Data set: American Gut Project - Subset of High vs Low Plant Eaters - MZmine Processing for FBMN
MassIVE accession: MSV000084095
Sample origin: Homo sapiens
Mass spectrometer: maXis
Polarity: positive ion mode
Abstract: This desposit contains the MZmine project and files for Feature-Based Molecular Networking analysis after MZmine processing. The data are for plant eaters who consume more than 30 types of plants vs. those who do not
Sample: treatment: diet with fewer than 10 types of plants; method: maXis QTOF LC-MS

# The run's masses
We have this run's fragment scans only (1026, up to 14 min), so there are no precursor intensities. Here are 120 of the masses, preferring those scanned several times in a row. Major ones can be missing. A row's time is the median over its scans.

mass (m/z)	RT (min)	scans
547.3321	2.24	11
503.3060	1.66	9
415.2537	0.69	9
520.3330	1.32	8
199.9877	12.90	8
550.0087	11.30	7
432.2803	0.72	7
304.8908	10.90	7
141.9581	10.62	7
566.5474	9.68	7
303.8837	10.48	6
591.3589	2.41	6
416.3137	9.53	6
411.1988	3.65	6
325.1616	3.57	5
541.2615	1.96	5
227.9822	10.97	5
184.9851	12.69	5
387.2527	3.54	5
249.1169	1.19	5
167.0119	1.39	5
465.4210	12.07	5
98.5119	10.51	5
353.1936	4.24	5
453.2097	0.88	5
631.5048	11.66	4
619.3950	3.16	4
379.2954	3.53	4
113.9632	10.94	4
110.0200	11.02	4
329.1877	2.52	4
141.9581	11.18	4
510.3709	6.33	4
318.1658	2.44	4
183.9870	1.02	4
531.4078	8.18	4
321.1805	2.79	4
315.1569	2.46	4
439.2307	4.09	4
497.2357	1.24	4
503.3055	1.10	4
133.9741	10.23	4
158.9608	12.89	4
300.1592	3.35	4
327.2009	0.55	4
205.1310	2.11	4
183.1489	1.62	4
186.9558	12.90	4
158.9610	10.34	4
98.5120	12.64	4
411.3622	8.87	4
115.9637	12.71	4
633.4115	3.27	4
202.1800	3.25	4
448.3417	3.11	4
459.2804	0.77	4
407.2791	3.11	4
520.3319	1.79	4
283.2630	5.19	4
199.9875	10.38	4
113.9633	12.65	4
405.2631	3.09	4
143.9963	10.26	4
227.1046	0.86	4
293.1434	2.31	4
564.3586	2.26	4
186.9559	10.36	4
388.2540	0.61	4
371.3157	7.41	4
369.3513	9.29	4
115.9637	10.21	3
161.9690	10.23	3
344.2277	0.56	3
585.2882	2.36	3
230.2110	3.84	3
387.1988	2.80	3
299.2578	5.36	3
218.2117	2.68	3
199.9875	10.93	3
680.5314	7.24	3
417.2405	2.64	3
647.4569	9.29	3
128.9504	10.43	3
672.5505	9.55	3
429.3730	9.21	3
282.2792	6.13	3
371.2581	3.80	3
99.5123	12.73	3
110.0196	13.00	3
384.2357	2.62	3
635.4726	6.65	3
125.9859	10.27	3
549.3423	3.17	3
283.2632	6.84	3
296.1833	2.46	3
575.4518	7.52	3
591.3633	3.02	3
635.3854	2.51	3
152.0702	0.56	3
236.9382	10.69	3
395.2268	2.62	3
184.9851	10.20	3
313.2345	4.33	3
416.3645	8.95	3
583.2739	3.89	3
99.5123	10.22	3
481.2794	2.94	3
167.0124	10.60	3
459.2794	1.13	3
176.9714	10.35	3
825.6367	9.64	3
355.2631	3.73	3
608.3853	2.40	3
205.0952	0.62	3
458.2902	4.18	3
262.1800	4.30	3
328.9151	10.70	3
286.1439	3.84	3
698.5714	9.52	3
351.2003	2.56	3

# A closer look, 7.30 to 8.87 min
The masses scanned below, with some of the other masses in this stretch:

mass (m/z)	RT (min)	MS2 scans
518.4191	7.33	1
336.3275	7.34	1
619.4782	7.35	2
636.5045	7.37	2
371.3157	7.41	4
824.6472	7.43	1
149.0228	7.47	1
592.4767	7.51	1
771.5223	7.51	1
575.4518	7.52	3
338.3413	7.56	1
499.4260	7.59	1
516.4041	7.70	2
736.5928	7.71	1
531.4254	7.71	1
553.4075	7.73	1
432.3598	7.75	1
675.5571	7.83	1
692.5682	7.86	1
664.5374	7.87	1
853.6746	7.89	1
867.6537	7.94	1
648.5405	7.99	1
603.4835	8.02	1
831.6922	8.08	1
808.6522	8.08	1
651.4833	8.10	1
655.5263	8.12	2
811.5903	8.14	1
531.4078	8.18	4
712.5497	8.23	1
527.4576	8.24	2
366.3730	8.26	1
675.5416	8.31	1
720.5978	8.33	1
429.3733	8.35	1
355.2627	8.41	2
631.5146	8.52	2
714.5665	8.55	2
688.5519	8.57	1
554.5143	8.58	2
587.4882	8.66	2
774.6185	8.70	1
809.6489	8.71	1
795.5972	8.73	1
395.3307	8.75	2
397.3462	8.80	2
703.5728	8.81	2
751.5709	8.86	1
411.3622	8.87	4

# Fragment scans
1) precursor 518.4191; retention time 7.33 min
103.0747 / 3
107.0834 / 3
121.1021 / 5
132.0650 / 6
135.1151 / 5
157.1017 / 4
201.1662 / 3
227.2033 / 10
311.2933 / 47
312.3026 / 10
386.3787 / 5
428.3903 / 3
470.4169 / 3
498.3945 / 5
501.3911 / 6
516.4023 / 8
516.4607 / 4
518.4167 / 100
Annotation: Tentative composition C32H56NO4+. Estimated probability 0.61.
Annotated peaks:
m/z 518.4167 C32H56NO4+ precursor
m/z 501.3911 C32H53O4+ (NH3 lost)
m/z 311.2933 C20H39O2+
m/z 157.1017 C12H13+
m/z 132.0650 C5H10NO3+
m/z 103.0747 C5H11O2+

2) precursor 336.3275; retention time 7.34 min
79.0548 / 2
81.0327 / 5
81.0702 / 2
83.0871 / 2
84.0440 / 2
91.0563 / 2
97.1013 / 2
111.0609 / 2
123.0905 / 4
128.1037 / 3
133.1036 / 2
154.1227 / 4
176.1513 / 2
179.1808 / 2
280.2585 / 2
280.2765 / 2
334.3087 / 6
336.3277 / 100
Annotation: By mass alone: 154.1227 C9H16NO+, 97.1013 C7H13+, 84.0440 C4H6NO+, 81.0702 C6H9+. Formula: undetermined. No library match.

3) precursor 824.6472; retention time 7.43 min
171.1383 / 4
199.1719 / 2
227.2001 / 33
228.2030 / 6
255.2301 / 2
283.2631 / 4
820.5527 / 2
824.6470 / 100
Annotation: Ion C44H90NO12+, likely [M+NH4]+ of C44H86O12; structure open. Estimated probability 0.77.
Chance of each structure for C44H86O12 [M+NH4]+:
CCCCCCCCCCCCCC(=O)OCCOCCOCCOCCOCCOCCOCCOCCOCCOC(=O)CCCCCCCCCCC (in silico): 0.19
not listed: 0.81
Annotated peaks:
m/z 824.6470 C44H90NO12+ precursor
m/z 283.2631 C18H35O2+
m/z 255.2301 C16H31O2+
m/z 227.2001 C14H27O2+
m/z 171.1383 C10H19O2+

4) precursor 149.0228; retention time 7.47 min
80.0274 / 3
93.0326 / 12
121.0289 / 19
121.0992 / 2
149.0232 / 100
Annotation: Tentative composition C8H5O3+. Estimated probability 0.51.
Annotated peaks:
m/z 149.0232 C8H5O3+ precursor
m/z 121.0289 C7H5O2+ (CO lost)
m/z 93.0326 C6H5O+ (C2O2 lost)

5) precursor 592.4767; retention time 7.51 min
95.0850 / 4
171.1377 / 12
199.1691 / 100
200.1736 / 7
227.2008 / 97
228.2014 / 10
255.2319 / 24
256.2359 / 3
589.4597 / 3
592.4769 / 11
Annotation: Tentative composition C32H66NO8+. This ion alone may not settle the call. Estimated probability 0.77.
Annotated peaks:
m/z 592.4769 C32H66NO8+ precursor
m/z 255.2319 C16H31O2+
m/z 227.2008 C14H27O2+
m/z 199.1691 C12H23O2+
m/z 171.1377 C10H19O2+

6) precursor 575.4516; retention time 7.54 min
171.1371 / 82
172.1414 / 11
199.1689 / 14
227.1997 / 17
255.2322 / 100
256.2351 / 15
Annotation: Tentative composition C32H63O8+.

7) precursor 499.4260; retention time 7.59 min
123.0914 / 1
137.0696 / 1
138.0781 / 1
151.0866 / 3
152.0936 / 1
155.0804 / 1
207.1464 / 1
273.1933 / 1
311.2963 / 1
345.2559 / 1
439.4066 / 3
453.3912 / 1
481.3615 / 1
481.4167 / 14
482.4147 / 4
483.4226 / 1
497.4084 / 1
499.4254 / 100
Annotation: By mass alone: 151.0866 C8H11N2O+, 123.0914 C7H11N2+. Formula: undetermined. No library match.

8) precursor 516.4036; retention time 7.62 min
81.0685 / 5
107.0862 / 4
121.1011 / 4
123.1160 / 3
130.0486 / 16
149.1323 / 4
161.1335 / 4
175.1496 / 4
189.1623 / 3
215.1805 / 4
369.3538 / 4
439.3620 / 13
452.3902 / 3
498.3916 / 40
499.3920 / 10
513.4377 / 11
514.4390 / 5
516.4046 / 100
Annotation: Composition C32H54NO4+; not identified further. Estimated probability 0.95.
Annotated peaks:
m/z 516.4046 C32H54NO4+ precursor
m/z 498.3916 C32H52NO3+ (H2O lost)
m/z 189.1623 C14H21+
m/z 149.1323 C11H17+
m/z 130.0486 C5H8NO3+
m/z 123.1160 C9H15+
m/z 121.1011 C9H13+
m/z 107.0862 C8H11+

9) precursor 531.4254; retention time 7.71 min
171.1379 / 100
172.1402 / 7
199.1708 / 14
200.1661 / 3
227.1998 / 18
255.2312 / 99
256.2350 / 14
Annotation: Tentative composition C30H59O7+. Estimated probability 0.59.
Chance of each structure for C30H58O7 [M+H]+:
CCCCCCCCCCCC(=O)OCCOCCOCCOCCOC(=O)CCCCCCCCC: 0.48
not listed: 0.52
Annotated peaks:
m/z 255.2312 C16H31O2+
m/z 227.1998 C14H27O2+
m/z 171.1379 C10H19O2+

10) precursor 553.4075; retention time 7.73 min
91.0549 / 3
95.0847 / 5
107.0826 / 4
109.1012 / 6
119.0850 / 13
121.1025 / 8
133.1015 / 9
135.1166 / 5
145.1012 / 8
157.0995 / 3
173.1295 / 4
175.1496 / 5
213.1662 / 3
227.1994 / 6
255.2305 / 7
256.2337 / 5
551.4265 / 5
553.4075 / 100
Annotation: By mass alone: 145.1012 C11H13+, 135.1166 C10H15+, 119.0850 C9H11+, 109.1012 C8H13+, 95.0847 C7H11+. Formula: undetermined. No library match.

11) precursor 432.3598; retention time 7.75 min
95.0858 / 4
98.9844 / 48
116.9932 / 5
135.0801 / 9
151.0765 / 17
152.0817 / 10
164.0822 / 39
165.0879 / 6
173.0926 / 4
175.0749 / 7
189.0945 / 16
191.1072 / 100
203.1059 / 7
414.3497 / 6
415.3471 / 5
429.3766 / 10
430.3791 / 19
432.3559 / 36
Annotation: By mass alone: 152.0817 C7H10N3O+, 135.0801 C9H11O+. Formula: undetermined. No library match.

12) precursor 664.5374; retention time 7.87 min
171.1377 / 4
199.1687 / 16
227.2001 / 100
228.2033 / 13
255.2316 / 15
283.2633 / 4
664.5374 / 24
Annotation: Ion C36H74NO9+, likely [M+NH4]+ of C36H70O9; structure open. Estimated probability 0.93.
Annotated peaks:
m/z 664.5374 C36H74NO9+ precursor
m/z 255.2316 C16H31O2+
m/z 227.2001 C14H27O2+
m/z 199.1687 C12H23O2+

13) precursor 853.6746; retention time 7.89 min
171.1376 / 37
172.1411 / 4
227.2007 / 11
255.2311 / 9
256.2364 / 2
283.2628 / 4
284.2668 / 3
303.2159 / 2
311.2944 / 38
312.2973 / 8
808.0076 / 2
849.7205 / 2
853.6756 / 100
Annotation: Tentatively CCCCCCCCCCCCCCCCCC(=O)OCCOCCOCCOCCOCCOCCOCCOC(=O)CCCCCCCCCCCCCCC or a related isomer (C48H94O10, [M+Na]+). This ion alone may not settle the call. Estimated probability 0.50.
Annotated peaks:
m/z 853.6756 C48H94NaO10+ precursor
m/z 311.2944 C20H39O2+
m/z 283.2628 C18H35O2+
m/z 255.2311 C16H31O2+
m/z 227.2007 C14H27O2+
m/z 171.1376 C10H19O2+

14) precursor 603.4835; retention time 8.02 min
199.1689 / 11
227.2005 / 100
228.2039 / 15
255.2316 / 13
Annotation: Tentative formulas, best first: C34H67O8+ 0.36. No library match.

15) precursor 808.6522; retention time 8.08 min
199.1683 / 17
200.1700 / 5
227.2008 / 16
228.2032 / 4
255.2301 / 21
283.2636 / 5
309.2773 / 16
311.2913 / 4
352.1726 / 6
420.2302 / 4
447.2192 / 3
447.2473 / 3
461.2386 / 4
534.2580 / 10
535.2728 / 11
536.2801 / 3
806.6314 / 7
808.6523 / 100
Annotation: Formula: undetermined. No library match.

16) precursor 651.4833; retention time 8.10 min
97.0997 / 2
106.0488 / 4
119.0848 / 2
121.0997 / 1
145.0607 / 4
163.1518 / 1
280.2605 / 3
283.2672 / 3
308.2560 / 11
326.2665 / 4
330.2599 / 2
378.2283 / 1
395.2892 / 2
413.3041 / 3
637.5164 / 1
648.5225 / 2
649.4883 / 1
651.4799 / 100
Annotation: By mass alone: 145.0607 C5H9N2O3+, 119.0848 C9H11+. Formula: undetermined. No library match.

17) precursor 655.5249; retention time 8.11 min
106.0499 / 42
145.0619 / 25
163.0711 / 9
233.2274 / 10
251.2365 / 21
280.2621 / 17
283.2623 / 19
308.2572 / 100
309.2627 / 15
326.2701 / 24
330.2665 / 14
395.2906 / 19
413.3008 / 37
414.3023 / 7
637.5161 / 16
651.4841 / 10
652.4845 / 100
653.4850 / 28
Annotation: Ion C37H71N2O7+, likely [M+H]+ of C37H70N2O7; structure open. Estimated probability 0.97.
Chance of each structure for C37H70N2O7 [M+H]+:
CC(C)CCCCCCCCCCCC(=O)OC(CCCCCCCCCCCC(C)C)CC(=O)NCC(=O)NC(CO)C(=O)O: 0.45
NAGlySer 15:0/17:0, CCCCCCCCCCCCCCC(=O)OC(CCCCCCCC)CCCCCCCC(=O)NCC(=O)NC(CO)C(=O)O: 0.07
not listed: 0.48
Annotated peaks:
m/z 413.3008 C22H41N2O5+
m/z 395.2906 C22H39N2O4+
m/z 330.2665 C21H34N2O+•
m/z 326.2701 C22H34N2+•
m/z 308.2572 C19H34NO2+
m/z 283.2623 C18H35O2+
m/z 280.2621 C18H34NO+
m/z 251.2365 C17H31O+
m/z 163.0711 C5H11N2O4+
m/z 106.0499 C3H8NO3+

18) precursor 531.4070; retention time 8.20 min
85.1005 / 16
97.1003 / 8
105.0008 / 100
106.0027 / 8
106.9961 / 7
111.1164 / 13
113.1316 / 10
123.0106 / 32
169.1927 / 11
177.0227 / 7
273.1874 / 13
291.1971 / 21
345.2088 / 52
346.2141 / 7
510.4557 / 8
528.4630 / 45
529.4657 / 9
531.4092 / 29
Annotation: Ion C30H59O5S+, likely [M+H]+ of C30H58O5S; structure open. Estimated probability 0.97.
Chance of each structure for C30H58O5S [M+H]+:
Didodecyl 3,3'-sulphinylbispropionate, CCCCCCCCCCCCOC(=O)CC[S+]([O-])CCC(=O)OCCCCCCCCCCCC: 0.21
CCCCCCCCCCCCOC(=O)CCSCCC(=O)OCCCCCCC(O)CCCCC: 0.12
not listed: 0.67
Annotated peaks:
m/z 531.4092 C30H59O5S+ precursor
m/z 345.2088 C18H33O4S+
m/z 291.1971 C15H31O3S+
m/z 273.1874 C15H29O2S+
m/z 123.0106 C3H7O3S+
m/z 113.1316 C8H17+
m/z 111.1164 C8H15+
m/z 105.0008 C3H5O2S+
m/z 97.1003 C7H13+
m/z 85.1005 C6H13+

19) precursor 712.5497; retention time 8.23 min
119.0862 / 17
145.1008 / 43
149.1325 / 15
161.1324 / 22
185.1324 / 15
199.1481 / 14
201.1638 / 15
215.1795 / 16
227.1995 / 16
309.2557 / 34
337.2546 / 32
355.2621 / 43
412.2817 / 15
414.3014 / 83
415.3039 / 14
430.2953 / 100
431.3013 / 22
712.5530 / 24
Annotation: Ion C44H74NO6+, likely [M+H]+ of C44H73NO6; structure open. Estimated probability 0.87.
Chance of each structure for C44H73NO6 [M+H]+:
CCCCCCCCC=CCCCCCCCC(=O)OC1CCC2(C)C(CCC3C2CC(=O)C2(C)C(C(C)CCC(=O)NCC(=O)O)CCC32)C1 (in silico): 0.16
not listed: 0.84
Annotated peaks:
m/z 712.5530 C44H74NO6+ precursor
m/z 430.2953 C26H40NO4+
m/z 412.2817 C23H40O6+•
m/z 355.2621 C24H35O2+
m/z 309.2557 C23H33+
m/z 227.1995 C14H27O2+
m/z 215.1795 C16H23+
m/z 201.1638 C15H21+
m/z 199.1481 C15H19+
m/z 185.1324 C14H17+
m/z 161.1324 C12H17+
m/z 149.1325 C11H17+
m/z 145.1008 C11H13+

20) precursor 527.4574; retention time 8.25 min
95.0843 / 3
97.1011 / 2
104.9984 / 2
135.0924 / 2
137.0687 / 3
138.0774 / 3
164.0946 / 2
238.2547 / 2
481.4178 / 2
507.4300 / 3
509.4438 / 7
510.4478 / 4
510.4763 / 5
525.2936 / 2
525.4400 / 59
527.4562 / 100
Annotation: Tentative composition C34H59N2O2+. This scan alone may not settle the call.

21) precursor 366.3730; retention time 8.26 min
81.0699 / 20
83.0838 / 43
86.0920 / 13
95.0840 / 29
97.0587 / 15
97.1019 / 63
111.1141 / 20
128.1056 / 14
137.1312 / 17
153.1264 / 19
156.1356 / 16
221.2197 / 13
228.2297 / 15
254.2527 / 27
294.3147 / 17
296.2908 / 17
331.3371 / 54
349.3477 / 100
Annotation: By mass alone: 81.0699 C6H9+. Formula: undetermined. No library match.

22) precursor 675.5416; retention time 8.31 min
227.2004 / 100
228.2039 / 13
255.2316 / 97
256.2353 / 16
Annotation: Tentative composition C38H75O9+. This ion alone may not settle the call. Estimated probability 0.71.
Annotated peaks:
m/z 255.2316 C16H31O2+
m/z 227.2004 C14H27O2+

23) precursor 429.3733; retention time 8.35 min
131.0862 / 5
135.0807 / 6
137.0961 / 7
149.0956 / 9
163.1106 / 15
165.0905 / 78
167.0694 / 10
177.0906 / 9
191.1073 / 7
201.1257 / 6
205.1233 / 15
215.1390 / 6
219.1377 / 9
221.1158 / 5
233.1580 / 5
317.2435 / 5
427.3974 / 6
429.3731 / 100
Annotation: Tentative composition C29H49O2+. Estimated probability 0.53.
Annotated peaks:
m/z 429.3731 C29H49O2+ precursor
m/z 219.1377 C14H19O2+
m/z 177.0906 C11H13O2+
m/z 165.0905 C10H13O2+
m/z 163.1106 C11H15O+
m/z 149.0956 C10H13O+
m/z 137.0961 C9H13O+
m/z 135.0807 C9H11O+

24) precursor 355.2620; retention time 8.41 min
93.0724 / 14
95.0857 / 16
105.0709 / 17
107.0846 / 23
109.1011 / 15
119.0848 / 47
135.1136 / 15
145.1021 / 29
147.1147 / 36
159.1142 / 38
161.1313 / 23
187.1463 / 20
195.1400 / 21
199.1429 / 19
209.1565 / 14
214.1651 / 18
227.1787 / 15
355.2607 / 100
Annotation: Composition C24H35O2+; not identified further.

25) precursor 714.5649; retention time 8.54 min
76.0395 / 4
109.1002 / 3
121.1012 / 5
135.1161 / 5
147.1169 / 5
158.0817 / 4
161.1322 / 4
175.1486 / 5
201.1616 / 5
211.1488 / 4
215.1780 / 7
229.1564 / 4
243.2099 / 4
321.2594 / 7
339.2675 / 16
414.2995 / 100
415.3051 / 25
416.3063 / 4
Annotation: Ion C44H76NO6+, likely [M+H]+ of C44H75NO6; structure open. Estimated probability 0.94.
Chance of each structure for C44H75NO6 [M+H]+:
CCCCCCCCC=CCCCCCCCC(=O)OC1CCC2(C)C(CCC3C2CC(O)C2(C)C(C(C)CCC(=O)NCC(=O)O)CCC32)C1 (in silico): 0.10
CCCCCCCCC=CCCCCCCCC(=O)OC1CC2C(CCC3CC(O)CCC32C)C2CCC(C(C)CCC(=O)NCC(=O)O)C12C (in silico): 0.03
not listed: 0.87
Annotated peaks:
m/z 414.2995 C26H40NO3+
m/z 339.2675 C24H35O+
m/z 215.1780 C16H23+
m/z 161.1322 C12H17+
m/z 147.1169 C11H15+
m/z 135.1161 C10H15+
m/z 121.1012 C9H13+

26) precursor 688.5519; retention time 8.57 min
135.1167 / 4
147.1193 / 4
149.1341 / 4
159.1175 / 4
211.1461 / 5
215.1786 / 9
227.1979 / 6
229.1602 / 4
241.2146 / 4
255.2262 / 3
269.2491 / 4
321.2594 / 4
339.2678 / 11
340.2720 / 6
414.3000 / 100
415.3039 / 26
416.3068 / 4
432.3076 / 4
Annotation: Tentatively CCCCCCCCCCCCCCCC(=O)OC1CCC2(C)C(CCC3C2CC(O)C2(C)C(C(C)CCC(=O)NCC(=O)O)CCC32)C1 or a related isomer (C42H73NO6, [M+H]+). Estimated probability 0.52. Class: Steroids and steroid derivatives.
Chance of each structure for C42H73NO6 [M+H]+:
CCCCCCCCCCCCCCCC(=O)OC1CCC2(C)C(CCC3C2CC(O)C2(C)C(C(C)CCC(=O)NCC(=O)O)CCC32)C1: 0.38
CCCCCCCCCCCCCCCC(=O)OC1CC2C(CCC3CC(O)CCC32C)C2CCC(C(C)CCC(=O)NCC(=O)O)C12C (in silico): 0.07
CCCCCCCCCCCCCCCC(=O)OC1CC2CC(O)CCC2(C)C2CCC3(C)C(C(C)CCC(=O)NCC(=O)O)CCC3C12 (in silico): 0.03
not listed: 0.52
Annotated peaks:
m/z 414.3000 C26H40NO3+
m/z 339.2678 C24H35O+
m/z 241.2146 C15H29O2+
m/z 215.1786 C16H23+
m/z 135.1167 C10H15+

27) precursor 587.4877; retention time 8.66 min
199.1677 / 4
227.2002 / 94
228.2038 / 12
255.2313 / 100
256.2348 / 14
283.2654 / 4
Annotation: Tentative composition C34H67O7+. Estimated probability 0.90.
Annotated peaks:
m/z 255.2313 C16H31O2+
m/z 227.2002 C14H27O2+
m/z 199.1677 C12H23O2+

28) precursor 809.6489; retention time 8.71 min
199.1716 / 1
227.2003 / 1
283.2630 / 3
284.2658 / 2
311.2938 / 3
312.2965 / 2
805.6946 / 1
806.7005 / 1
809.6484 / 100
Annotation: Tentative composition C46H90NaO9+. This ion alone may not settle the call. Estimated probability 0.63.
Annotated peaks:
m/z 809.6484 C46H90NaO9+ precursor
m/z 311.2938 C20H39O2+
m/z 283.2630 C18H35O2+
m/z 227.2003 C14H27O2+

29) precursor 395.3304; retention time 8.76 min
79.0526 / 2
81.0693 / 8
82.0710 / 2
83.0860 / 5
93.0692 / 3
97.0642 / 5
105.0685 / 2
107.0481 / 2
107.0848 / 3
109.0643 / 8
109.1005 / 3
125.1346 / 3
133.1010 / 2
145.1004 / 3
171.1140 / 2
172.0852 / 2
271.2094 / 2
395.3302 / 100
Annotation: Tentative composition C28H43O+. Estimated probability 0.90.
Chance of each structure for C28H42O [M+H]+:
CC(C)C(C)C=CC(C)C1CCC2C3C=CC4=CC(=O)CCC4(C)C3CCC12C: 0.19
C=CC(C)CCCC(C)C1CCC2C3C=CC4=CC(=O)CCC4(C)C3CCC12C: 0.06
CC(C)C(C)C=CC(C)C1CCC2C3=CC(=O)C45CC4CCC5(C)C3CCC21C: 0.05
not listed: 0.70
Annotated peaks:
m/z 395.3302 C28H43O+ precursor
m/z 145.1004 C11H13+
m/z 133.1010 C10H13+
m/z 109.1005 C8H13+
m/z 109.0643 C7H9O+
m/z 107.0848 C8H11+
m/z 107.0481 C7H7O+
m/z 97.0642 C6H9O+
m/z 93.0692 C7H9+
m/z 83.0860 C6H11+
m/z 81.0693 C6H9+

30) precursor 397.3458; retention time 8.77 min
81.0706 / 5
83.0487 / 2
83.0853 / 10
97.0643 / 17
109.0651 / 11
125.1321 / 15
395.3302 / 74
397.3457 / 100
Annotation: Composition C28H45O+; not identified further.

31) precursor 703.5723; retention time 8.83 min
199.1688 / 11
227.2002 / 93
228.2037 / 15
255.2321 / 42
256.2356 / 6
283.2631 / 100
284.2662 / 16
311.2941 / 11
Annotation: Likely CCCCCCCCCCCCCCCC(=O)OCCOCCOCCOCCOCCOCCOC(=O)CCCCCCCCCCC or a close isomer (C40H78O9, [M+H]+). Estimated probability 0.72.
Annotated peaks:
m/z 311.2941 C20H39O2+
m/z 283.2631 C18H35O2+
m/z 227.2002 C14H27O2+
m/z 199.1688 C12H23O2+

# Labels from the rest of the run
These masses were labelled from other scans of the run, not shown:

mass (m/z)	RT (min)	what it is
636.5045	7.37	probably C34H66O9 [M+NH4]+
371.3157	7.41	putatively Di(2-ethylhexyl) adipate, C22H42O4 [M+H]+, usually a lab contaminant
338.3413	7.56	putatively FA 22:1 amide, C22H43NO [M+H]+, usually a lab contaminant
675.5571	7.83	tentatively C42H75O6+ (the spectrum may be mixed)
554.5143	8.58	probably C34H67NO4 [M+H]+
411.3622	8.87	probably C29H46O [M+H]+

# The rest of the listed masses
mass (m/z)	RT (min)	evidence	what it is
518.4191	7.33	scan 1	tentatively C32H56NO4+
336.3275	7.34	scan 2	unassigned
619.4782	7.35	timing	probably [M+H]+ of the molecule that gives 636.5045 (C34H66O9)
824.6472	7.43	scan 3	probably C44H86O12 [M+NH4]+
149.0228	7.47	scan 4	tentatively C8H5O3+
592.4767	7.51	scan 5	tentatively C32H66NO8+
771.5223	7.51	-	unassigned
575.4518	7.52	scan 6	tentatively C32H63O8+
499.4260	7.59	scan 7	unassigned
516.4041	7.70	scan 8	C32H54NO4+
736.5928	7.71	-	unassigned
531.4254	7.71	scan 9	tentatively C30H59O7+
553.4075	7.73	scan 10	unassigned
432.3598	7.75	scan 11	unassigned
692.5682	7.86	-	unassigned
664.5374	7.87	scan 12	probably C36H70O9 [M+NH4]+
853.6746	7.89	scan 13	tentatively CCCCCCCCCCCCCCCCCC(=O)OCCOCCOCCOCCOCCOCCOCCOC(=O)CCCCCCCCCCCCCCC or an isomer, C48H94O10 [M+Na]+, usually a lab contaminant
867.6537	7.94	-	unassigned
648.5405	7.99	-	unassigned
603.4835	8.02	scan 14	unassigned
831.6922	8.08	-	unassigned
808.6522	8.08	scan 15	unassigned
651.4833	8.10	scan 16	unassigned
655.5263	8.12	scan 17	probably C37H70N2O7 [M+H]+
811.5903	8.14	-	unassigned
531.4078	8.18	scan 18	probably C30H58O5S [M+H]+
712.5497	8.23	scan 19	probably C44H73NO6 [M+H]+
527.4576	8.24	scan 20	tentatively C34H59N2O2+
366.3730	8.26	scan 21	unassigned
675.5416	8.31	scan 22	tentatively C38H75O9+
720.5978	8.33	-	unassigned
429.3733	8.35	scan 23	tentatively C29H49O2+
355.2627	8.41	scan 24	probably C24H35O2+
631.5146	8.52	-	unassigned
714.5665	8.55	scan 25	probably C44H75NO6 [M+H]+
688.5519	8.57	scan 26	tentatively CCCCCCCCCCCCCCCC(=O)OC1CCC2(C)C(CCC3C2CC(O)C2(C)C(C(C)CCC(=O)NCC(=O)O)CCC32)C1 or an isomer, C42H73NO6 [M+H]+
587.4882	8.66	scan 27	tentatively C34H67O7+
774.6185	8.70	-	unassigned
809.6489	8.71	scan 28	tentatively C46H90NaO9+
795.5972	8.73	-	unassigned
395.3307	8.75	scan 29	tentatively C28H43O+
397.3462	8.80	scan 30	probably C28H45O+
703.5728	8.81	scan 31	likely CCCCCCCCCCCCCCCC(=O)OCCOCCOCCOCCOCCOCCOC(=O)CCCCCCCCCCC or an isomer, C40H78O9 [M+H]+, usually a lab contaminant
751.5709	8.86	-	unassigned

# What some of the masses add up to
- At 7.37 min, 2 masses probably come from one molecule, C34H66O9: 636.5045 [M+NH4]+ and 619.4782 [M+H]+.